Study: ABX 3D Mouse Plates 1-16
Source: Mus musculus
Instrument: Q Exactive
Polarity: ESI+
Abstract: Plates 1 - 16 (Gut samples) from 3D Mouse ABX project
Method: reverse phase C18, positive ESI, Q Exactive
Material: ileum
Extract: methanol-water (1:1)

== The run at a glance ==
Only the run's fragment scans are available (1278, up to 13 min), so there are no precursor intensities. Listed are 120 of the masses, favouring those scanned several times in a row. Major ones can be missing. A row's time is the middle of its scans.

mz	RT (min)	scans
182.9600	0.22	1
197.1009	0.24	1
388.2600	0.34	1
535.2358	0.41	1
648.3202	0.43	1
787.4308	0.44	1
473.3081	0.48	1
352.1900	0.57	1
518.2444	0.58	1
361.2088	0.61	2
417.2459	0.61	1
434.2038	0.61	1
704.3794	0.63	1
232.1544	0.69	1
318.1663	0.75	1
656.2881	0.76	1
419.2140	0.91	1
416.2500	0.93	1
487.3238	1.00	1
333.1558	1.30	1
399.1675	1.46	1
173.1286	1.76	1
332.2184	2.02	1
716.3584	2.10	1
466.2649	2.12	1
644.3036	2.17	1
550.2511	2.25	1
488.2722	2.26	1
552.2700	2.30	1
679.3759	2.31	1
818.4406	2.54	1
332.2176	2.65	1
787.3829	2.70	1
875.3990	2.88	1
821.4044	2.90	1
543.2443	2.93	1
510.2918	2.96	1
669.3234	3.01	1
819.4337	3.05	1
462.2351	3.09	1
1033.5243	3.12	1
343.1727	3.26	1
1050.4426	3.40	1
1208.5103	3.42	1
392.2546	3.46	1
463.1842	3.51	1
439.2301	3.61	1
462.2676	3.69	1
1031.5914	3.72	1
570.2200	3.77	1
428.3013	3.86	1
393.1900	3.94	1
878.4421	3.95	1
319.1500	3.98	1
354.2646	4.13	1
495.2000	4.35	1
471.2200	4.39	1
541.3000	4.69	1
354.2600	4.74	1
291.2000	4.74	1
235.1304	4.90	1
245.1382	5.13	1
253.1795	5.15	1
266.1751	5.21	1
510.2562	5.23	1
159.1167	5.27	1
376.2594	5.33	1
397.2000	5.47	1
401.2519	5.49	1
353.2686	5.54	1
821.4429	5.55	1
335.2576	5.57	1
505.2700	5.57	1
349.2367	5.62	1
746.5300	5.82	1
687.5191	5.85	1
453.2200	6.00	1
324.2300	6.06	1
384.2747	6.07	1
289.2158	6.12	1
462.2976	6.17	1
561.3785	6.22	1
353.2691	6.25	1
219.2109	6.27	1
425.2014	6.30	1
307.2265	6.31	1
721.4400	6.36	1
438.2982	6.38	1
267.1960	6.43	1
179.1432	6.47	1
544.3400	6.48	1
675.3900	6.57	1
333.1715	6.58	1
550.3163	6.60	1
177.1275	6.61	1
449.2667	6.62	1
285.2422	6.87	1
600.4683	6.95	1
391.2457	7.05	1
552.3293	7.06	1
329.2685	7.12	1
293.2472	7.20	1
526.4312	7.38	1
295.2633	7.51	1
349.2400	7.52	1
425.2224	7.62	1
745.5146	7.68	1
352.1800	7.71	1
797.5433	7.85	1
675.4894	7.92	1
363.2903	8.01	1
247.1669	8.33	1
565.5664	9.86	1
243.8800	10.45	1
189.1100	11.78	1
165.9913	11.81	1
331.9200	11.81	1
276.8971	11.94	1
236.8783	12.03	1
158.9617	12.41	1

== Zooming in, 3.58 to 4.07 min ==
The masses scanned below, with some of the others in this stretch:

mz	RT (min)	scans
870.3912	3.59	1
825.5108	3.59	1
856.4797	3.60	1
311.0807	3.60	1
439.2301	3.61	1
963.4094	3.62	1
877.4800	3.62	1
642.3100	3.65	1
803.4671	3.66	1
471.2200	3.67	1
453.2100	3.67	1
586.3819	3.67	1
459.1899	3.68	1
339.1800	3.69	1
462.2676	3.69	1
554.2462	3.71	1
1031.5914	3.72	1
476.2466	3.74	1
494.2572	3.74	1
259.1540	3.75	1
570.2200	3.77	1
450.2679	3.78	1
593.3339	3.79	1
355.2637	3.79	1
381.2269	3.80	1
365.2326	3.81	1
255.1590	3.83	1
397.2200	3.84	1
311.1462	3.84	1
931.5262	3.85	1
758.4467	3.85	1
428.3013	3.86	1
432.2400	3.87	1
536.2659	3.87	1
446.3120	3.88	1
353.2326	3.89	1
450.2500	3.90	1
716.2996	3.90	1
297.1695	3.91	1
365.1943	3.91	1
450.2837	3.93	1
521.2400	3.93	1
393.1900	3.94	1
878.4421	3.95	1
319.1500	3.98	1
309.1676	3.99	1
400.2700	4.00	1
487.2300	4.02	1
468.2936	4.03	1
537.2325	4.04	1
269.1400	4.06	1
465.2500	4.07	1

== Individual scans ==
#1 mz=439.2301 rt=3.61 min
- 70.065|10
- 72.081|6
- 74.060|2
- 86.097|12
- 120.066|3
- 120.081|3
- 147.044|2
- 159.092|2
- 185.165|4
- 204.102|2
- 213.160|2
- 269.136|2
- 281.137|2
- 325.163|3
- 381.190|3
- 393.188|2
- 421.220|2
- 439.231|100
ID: Best ion formula, uncertain: C19H31N6O6+.
Assigned peaks: 70.065 C4H8N+; 72.081 C4H10N+; 74.060 C3H8NO+; 86.097 C5H12N+; 120.066 C4H10NO3+; 120.081 C8H10N+; 147.044 C9H7O2+; 159.092 C10H11N2+; 185.165 C10H21N2O+; 204.102 C12H14NO2+; 213.160 C11H21N2O2+; 269.136 C10H17N6O3+; 281.137 C13H19N3O4+•; 325.163 C13H21N6O4+; 381.190 C16H25N6O5+; 393.188 C17H25N6O5+; 421.220 C19H29N6O5+; 439.231 C19H31N6O6+ (precursor)

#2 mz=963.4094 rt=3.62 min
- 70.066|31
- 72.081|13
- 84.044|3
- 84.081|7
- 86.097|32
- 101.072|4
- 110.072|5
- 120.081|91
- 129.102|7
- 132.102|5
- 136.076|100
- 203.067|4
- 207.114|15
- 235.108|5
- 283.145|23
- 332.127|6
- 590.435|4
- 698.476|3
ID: Ion C46H59N8O15+, likely [M+H]+ of C46H58N8O15; structure open. Likely class: Polypeptides.
Assigned peaks: 70.066 C4H8N+; 72.081 C4H10N+; 84.081 C5H10N+; 86.097 C5H12N+; 101.072 C4H9N2O+; 110.072 C5H8N3+; 120.081 C8H10N+; 129.102 C6H13N2O+; 132.102 C6H14NO2+; 136.076 C8H10NO+; 207.114 C11H15N2O2+; 235.108 C12H15N2O3+; 283.145 C17H19N2O2+; 332.127 C17H14N7O+

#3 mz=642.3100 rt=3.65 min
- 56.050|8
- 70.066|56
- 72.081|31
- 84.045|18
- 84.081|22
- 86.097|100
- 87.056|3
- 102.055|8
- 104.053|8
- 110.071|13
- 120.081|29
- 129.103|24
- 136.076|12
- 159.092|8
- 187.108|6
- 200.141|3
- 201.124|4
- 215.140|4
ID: By mass alone: 159.092 C10H11N2+, 136.076 C8H10NO+, 129.103 C6H13N2O+, 120.081 C8H10N+, 110.071 C5H8N3+, 102.055 C4H8NO2+, 86.097 C5H12N+, 84.081 C5H10N+, 84.045 C4H6NO+, 72.081 C4H10N+, 70.066 C4H8N+, 56.050 C3H6N+.

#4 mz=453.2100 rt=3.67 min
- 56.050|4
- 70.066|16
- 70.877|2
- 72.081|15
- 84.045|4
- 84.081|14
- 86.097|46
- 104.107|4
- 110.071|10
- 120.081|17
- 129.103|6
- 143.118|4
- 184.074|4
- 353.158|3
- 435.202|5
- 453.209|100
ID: Best ion formula, uncertain: C19H29N6O7+. This ion alone may not settle the call.
Assigned peaks: 56.050 C3H6N+; 70.066 C4H8N+; 72.081 C4H10N+; 84.045 C4H6NO+; 84.081 C5H10N+; 86.097 C5H12N+; 104.107 C5H14NO+; 110.071 C5H8N3+; 120.081 C8H10N+; 129.103 C6H13N2O+; 143.118 C7H15N2O+; 353.158 C14H21N6O5+; 453.209 C19H29N6O7+ (precursor)

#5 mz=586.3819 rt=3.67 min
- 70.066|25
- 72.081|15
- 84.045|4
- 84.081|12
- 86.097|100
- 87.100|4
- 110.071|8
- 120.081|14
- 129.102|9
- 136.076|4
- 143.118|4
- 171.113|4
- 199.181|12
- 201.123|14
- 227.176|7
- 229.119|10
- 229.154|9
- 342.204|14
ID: Ion C28H52N5O8+, likely [M+H]+ of C28H51N5O8; structure open.
Assigned peaks: 70.066 C4H8N+; 72.081 C4H10N+; 84.045 C4H6NO+; 84.081 C5H10N+; 86.097 C5H12N+; 110.071 C5H8N3+; 120.081 C8H10N+; 129.102 C6H13N2O+; 136.076 C8H10NO+; 143.118 C7H15N2O+; 171.113 C8H15N2O2+; 199.181 C11H23N2O+; 201.123 C9H17N2O3+; 227.176 C12H23N2O2+; 229.119 C10H17N2O4+; 229.154 C11H21N2O3+; 342.204 C16H28N3O5+

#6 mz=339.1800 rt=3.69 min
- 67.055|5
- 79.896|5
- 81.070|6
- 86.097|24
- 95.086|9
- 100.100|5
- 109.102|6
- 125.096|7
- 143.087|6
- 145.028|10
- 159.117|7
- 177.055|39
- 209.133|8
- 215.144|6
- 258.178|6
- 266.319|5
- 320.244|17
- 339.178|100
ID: Losses from the precursor: C6H12O6 to 159.117. By mass alone: 159.117 C12H15+, 109.102 C8H13+, 95.086 C7H11+, 86.097 C5H12N+, 81.070 C6H9+, 67.055 C5H7+.

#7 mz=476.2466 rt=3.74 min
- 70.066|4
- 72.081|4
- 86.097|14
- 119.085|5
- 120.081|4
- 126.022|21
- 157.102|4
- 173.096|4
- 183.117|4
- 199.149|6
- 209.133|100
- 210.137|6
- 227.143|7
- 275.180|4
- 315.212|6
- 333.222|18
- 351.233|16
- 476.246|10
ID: Ion formula C26H38NO5S+; adduct and structure open. Likely class: Steroids and steroid derivatives.
Assigned peaks: 86.097 C5H12N+; 119.085 C9H11+; 120.081 C8H10N+; 126.022 C2H8NO3S+; 199.149 C15H19+; 209.133 C16H17+; 227.143 C16H19O+; 315.212 C24H27+; 333.222 C24H29O+; 351.233 C24H31O2+; 476.246 C26H38NO5S+ (precursor)

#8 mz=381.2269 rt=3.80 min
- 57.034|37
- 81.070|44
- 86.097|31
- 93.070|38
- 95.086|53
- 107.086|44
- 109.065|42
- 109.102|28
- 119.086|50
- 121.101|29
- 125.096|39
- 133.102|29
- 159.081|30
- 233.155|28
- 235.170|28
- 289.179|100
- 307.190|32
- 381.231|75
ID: Losses from the precursor: C6H10O4 to 235.170. By mass alone: 133.102 C10H13+, 125.096 C8H13O+, 121.101 C9H13+, 119.086 C9H11+, 109.102 C8H13+, 109.065 C7H9O+, 107.086 C8H11+, 95.086 C7H11+, 93.070 C7H9+, 86.097 C5H12N+, 81.070 C6H9+, 57.034 C3H5O+.

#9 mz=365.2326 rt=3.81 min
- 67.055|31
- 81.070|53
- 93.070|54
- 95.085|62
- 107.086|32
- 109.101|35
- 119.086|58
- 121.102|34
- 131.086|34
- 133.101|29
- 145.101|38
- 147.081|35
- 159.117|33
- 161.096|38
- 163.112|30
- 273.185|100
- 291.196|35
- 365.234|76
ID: By mass alone: 163.112 C11H15O+, 159.117 C12H15+, 145.101 C11H13+, 133.101 C10H13+, 131.086 C10H11+, 121.102 C9H13+, 119.086 C9H11+, 109.101 C8H13+, 107.086 C8H11+, 95.085 C7H11+, 93.070 C7H9+, 81.070 C6H9+, 67.055 C5H7+.

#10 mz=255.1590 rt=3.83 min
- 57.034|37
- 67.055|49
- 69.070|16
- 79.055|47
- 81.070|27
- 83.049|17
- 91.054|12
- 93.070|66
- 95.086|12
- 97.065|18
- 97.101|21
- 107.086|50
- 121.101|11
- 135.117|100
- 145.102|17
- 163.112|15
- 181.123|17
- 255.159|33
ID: Ion C14H23O4+, likely [M+H]+ of C14H22O4; structure open.
Assigned peaks: 57.034 C3H5O+; 67.055 C5H7+; 69.070 C5H9+; 79.055 C6H7+; 81.070 C6H9+; 83.049 C5H7O+; 91.054 C7H7+; 93.070 C7H9+; 95.086 C7H11+; 97.065 C6H9O+; 97.101 C7H13+; 107.086 C8H11+; 121.101 C9H13+; 135.117 C10H15+; 145.102 C11H13+; 163.112 C11H15O+; 181.123 C11H17O2+; 255.159 C14H23O4+ (precursor)

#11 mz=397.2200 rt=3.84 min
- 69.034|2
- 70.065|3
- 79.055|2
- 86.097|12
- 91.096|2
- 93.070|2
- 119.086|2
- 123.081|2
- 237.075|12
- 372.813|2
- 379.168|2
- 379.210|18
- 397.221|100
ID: Losses from the precursor: H2O to 379.210. By mass alone: 123.081 C8H11O+, 119.086 C9H11+, 93.070 C7H9+, 86.097 C5H12N+, 79.055 C6H7+, 70.065 C4H8N+, 69.034 C4H5O+.

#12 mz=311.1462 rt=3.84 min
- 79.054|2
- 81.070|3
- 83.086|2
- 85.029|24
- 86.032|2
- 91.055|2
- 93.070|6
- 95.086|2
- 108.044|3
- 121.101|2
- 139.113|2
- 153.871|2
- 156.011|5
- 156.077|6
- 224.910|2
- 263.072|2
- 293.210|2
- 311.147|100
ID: Best ion formula, uncertain: C14H24NaO6+. This spectrum alone may not be enough to confirm it.
Assigned peaks: 79.054 C6H7+; 81.070 C6H9+; 83.086 C6H11+; 85.029 C4H5O2+; 91.055 C7H7+; 93.070 C7H9+; 95.086 C7H11+; 121.101 C9H13+; 139.113 C9H15O+; 311.147 C14H24NaO6+ (precursor)

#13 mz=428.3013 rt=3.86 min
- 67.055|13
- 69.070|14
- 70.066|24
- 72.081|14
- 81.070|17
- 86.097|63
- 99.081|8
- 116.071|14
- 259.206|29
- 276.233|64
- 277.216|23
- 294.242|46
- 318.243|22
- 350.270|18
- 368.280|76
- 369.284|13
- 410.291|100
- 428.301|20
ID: Ion formula C23H42NO6+; adduct and structure open.
Assigned peaks: 67.055 C5H7+; 69.070 C5H9+; 70.066 C4H8N+; 72.081 C4H10N+; 81.070 C6H9+; 86.097 C5H12N+; 99.081 C6H11O+; 116.071 C5H10NO2+; 276.233 C18H30NO+; 277.216 C18H29O2+; 294.242 C18H32NO2+; 318.243 C20H32NO2+; 350.270 C21H36NO3+; 368.280 C21H38NO4+; 410.291 C23H40NO5+; 428.301 C23H42NO6+ (precursor)

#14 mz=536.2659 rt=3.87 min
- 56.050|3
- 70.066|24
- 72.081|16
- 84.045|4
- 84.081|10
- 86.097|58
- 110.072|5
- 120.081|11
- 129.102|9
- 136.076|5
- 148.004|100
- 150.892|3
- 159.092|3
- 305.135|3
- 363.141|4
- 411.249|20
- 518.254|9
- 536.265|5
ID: Ion C26H43NNaO7S+, likely [M+Na]+ of C26H43NO7S; structure open. Likely class: Steroids and steroid derivatives.
Assigned peaks: 70.066 C4H8N+; 72.081 C4H10N+; 84.081 C5H10N+; 86.097 C5H12N+; 120.081 C8H10N+; 136.076 C8H10NO+; 363.141 C17H24NaO7+; 518.254 C26H41NNaO6S+; 536.265 C26H43NNaO7S+ (precursor)
Candidates for C26H43NO7S [M+Na]+, with the chance of each: 0.10 7-oxo-taurodeoxycholate, CC(CCC(=O)NCCS(=O)(=O)O)C1CCC2C3C(=O)CC4CC(O)CCC4(C)C3CC(O)C12C; 0.90 none of these

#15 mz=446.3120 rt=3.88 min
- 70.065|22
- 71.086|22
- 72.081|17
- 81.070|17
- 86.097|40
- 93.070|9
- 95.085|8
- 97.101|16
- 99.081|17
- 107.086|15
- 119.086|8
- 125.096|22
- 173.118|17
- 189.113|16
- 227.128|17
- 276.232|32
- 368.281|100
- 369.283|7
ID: Best ion formula, uncertain: C23H44NO7+. This ion alone may not settle the call.
Assigned peaks: 70.065 C4H8N+; 71.086 C5H11+; 72.081 C4H10N+; 81.070 C6H9+; 86.097 C5H12N+; 93.070 C7H9+; 95.085 C7H11+; 97.101 C7H13+; 99.081 C6H11O+; 107.086 C8H11+; 119.086 C9H11+; 125.096 C8H13O+; 173.118 C9H17O3+; 189.113 C9H17O4+; 227.128 C12H19O4+; 368.281 C21H38NO4+

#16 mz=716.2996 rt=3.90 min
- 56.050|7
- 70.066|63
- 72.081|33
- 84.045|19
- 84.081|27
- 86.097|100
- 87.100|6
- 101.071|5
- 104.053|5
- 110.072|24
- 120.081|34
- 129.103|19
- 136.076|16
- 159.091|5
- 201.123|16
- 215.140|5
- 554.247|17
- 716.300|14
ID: Losses from the precursor: C6H10O5 to 554.247. By mass alone: 159.091 C10H11N2+, 136.076 C8H10NO+, 129.103 C6H13N2O+, 120.081 C8H10N+, 110.072 C5H8N3+, 86.097 C5H12N+, 84.081 C5H10N+, 84.045 C4H6NO+, 72.081 C4H10N+, 70.066 C4H8N+, 56.050 C3H6N+.

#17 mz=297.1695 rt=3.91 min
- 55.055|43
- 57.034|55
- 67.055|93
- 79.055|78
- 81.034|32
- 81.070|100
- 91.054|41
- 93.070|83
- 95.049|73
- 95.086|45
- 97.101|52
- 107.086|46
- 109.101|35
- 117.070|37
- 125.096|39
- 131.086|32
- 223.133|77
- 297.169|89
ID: Ion formula C16H25O5+; adduct and structure open.
Assigned peaks: 55.055 C4H7+; 57.034 C3H5O+; 67.055 C5H7+; 79.055 C6H7+; 81.034 C5H5O+; 81.070 C6H9+; 91.054 C7H7+; 93.070 C7H9+; 95.049 C6H7O+; 95.086 C7H11+; 97.101 C7H13+; 107.086 C8H11+; 109.101 C8H13+; 117.070 C9H9+; 125.096 C8H13O+; 131.086 C10H11+; 223.133 C13H19O3+; 297.169 C16H25O5+ (precursor)

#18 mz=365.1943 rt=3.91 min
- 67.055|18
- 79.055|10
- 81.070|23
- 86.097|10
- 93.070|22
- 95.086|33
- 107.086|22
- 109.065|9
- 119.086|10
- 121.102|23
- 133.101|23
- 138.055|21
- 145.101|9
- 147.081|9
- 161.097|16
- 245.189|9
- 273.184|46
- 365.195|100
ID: By mass alone: 145.101 C11H13+, 138.055 C7H8NO2+, 133.101 C10H13+, 121.102 C9H13+, 119.086 C9H11+, 109.065 C7H9O+, 107.086 C8H11+, 95.086 C7H11+, 93.070 C7H9+, 86.097 C5H12N+, 81.070 C6H9+, 79.055 C6H7+, 67.055 C5H7+.

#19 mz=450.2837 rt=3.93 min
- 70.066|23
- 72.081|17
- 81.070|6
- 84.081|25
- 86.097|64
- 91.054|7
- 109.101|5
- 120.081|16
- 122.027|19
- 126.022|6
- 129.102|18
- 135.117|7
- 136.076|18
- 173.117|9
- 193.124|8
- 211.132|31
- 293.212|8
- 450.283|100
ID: Best ion formula, uncertain: C23H41NNaO6+. This ion alone may not settle the call.
Assigned peaks: 70.066 C4H8N+; 72.081 C4H10N+; 81.070 C6H9+; 84.081 C5H10N+; 86.097 C5H12N+; 91.054 C7H7+; 109.101 C8H13+; 120.081 C8H10N+; 135.117 C10H15+; 136.076 C8H10NO+; 173.117 C9H17O3+; 293.212 C18H29O3+; 450.283 C23H41NNaO6+ (precursor)

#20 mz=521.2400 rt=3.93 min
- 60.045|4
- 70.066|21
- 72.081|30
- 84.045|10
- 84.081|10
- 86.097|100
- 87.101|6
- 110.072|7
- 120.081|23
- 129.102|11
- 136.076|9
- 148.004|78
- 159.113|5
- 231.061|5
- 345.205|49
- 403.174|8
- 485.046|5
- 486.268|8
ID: By mass alone: 159.113 C7H15N2O2+, 136.076 C8H10NO+, 129.102 C6H13N2O+, 120.081 C8H10N+, 86.097 C5H12N+, 84.081 C5H10N+, 84.045 C4H6NO+, 72.081 C4H10N+, 70.066 C4H8N+.

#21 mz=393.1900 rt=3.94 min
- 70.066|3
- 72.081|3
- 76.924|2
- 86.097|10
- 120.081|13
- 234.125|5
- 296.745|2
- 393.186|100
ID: By mass alone: 120.081 C8H10N+, 86.097 C5H12N+, 72.081 C4H10N+, 70.066 C4H8N+.

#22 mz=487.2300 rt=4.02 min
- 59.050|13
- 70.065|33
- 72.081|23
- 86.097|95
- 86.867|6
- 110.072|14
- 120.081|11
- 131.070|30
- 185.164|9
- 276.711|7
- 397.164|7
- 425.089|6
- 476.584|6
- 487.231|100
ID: By mass alone: 131.070 C6H11O3+, 120.081 C8H10N+, 110.072 C5H8N3+, 86.097 C5H12N+, 72.081 C4H10N+, 70.065 C4H8N+, 59.050 C3H7O+. Tentative formulas, best first: C23H31N6O6+ 0.12.

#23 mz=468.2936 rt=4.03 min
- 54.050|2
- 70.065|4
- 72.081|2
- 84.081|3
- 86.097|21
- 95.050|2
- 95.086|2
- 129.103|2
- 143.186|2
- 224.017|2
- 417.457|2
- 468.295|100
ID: Best ion formula, uncertain: C23H43NNaO7+. A better scan would help confirm this.
Assigned peaks: 70.065 C4H8N+; 72.081 C4H10N+; 84.081 C5H10N+; 86.097 C5H12N+; 95.050 C6H7O+; 95.086 C7H11+; 468.295 C23H43NNaO7+ (precursor)

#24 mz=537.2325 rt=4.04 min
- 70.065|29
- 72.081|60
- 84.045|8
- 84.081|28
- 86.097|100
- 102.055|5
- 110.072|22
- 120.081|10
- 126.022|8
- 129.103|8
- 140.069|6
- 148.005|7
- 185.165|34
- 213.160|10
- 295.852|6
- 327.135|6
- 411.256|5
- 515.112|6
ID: By mass alone: 120.081 C8H10N+, 110.072 C5H8N3+, 102.055 C4H8NO2+, 86.097 C5H12N+, 84.081 C5H10N+, 84.045 C4H6NO+, 72.081 C4H10N+, 70.065 C4H8N+.

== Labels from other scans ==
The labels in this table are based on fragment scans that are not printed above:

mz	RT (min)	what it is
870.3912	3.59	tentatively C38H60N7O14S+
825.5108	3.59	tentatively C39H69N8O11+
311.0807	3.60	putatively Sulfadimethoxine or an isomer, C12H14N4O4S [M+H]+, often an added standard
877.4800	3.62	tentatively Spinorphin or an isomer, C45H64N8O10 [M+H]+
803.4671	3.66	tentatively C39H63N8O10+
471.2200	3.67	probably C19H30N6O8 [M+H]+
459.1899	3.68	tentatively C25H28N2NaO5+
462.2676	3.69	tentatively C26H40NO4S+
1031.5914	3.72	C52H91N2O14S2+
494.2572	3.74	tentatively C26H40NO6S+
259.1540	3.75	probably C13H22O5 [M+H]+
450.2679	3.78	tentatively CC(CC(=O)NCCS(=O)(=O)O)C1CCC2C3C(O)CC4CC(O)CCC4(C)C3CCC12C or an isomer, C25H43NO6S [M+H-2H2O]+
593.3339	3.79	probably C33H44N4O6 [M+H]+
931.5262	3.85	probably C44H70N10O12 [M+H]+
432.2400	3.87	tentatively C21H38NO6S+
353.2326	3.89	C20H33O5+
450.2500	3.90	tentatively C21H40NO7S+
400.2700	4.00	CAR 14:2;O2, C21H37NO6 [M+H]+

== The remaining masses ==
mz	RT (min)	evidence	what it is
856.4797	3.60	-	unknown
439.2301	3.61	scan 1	tentatively C19H31N6O6+
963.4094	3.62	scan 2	probably C46H58N8O15 [M+H]+
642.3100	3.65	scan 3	unknown
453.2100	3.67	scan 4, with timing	probably [M+H-H2O]+ of the molecule that gives 471.2200 (C19H30N6O8)
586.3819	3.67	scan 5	probably C28H51N5O8 [M+H]+
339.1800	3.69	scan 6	unknown
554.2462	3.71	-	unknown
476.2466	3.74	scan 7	C26H38NO5S+
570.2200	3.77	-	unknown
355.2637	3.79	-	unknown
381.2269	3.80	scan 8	unknown
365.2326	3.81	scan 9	unknown
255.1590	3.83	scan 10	probably C14H22O4 [M+H]+
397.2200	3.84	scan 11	unknown
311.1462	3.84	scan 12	tentatively C14H24NaO6+
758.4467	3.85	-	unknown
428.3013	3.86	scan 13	C23H42NO6+
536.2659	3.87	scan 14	probably C26H43NO7S [M+Na]+
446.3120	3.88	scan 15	tentatively C23H44NO7+
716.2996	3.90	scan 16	unknown
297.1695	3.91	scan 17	C16H25O5+
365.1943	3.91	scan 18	unknown
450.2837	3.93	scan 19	tentatively C23H41NNaO6+
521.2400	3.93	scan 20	unknown
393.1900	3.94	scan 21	unknown
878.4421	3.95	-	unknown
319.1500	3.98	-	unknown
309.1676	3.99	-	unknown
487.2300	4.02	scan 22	unknown
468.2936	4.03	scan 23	tentatively C23H43NNaO7+
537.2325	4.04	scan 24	unknown
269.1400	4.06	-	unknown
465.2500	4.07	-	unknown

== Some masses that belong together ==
- At 3.67 min, 2 masses probably come from one molecule, C19H30N6O8: 471.2200 [M+H]+ and 453.2100 [M+H-H2O]+.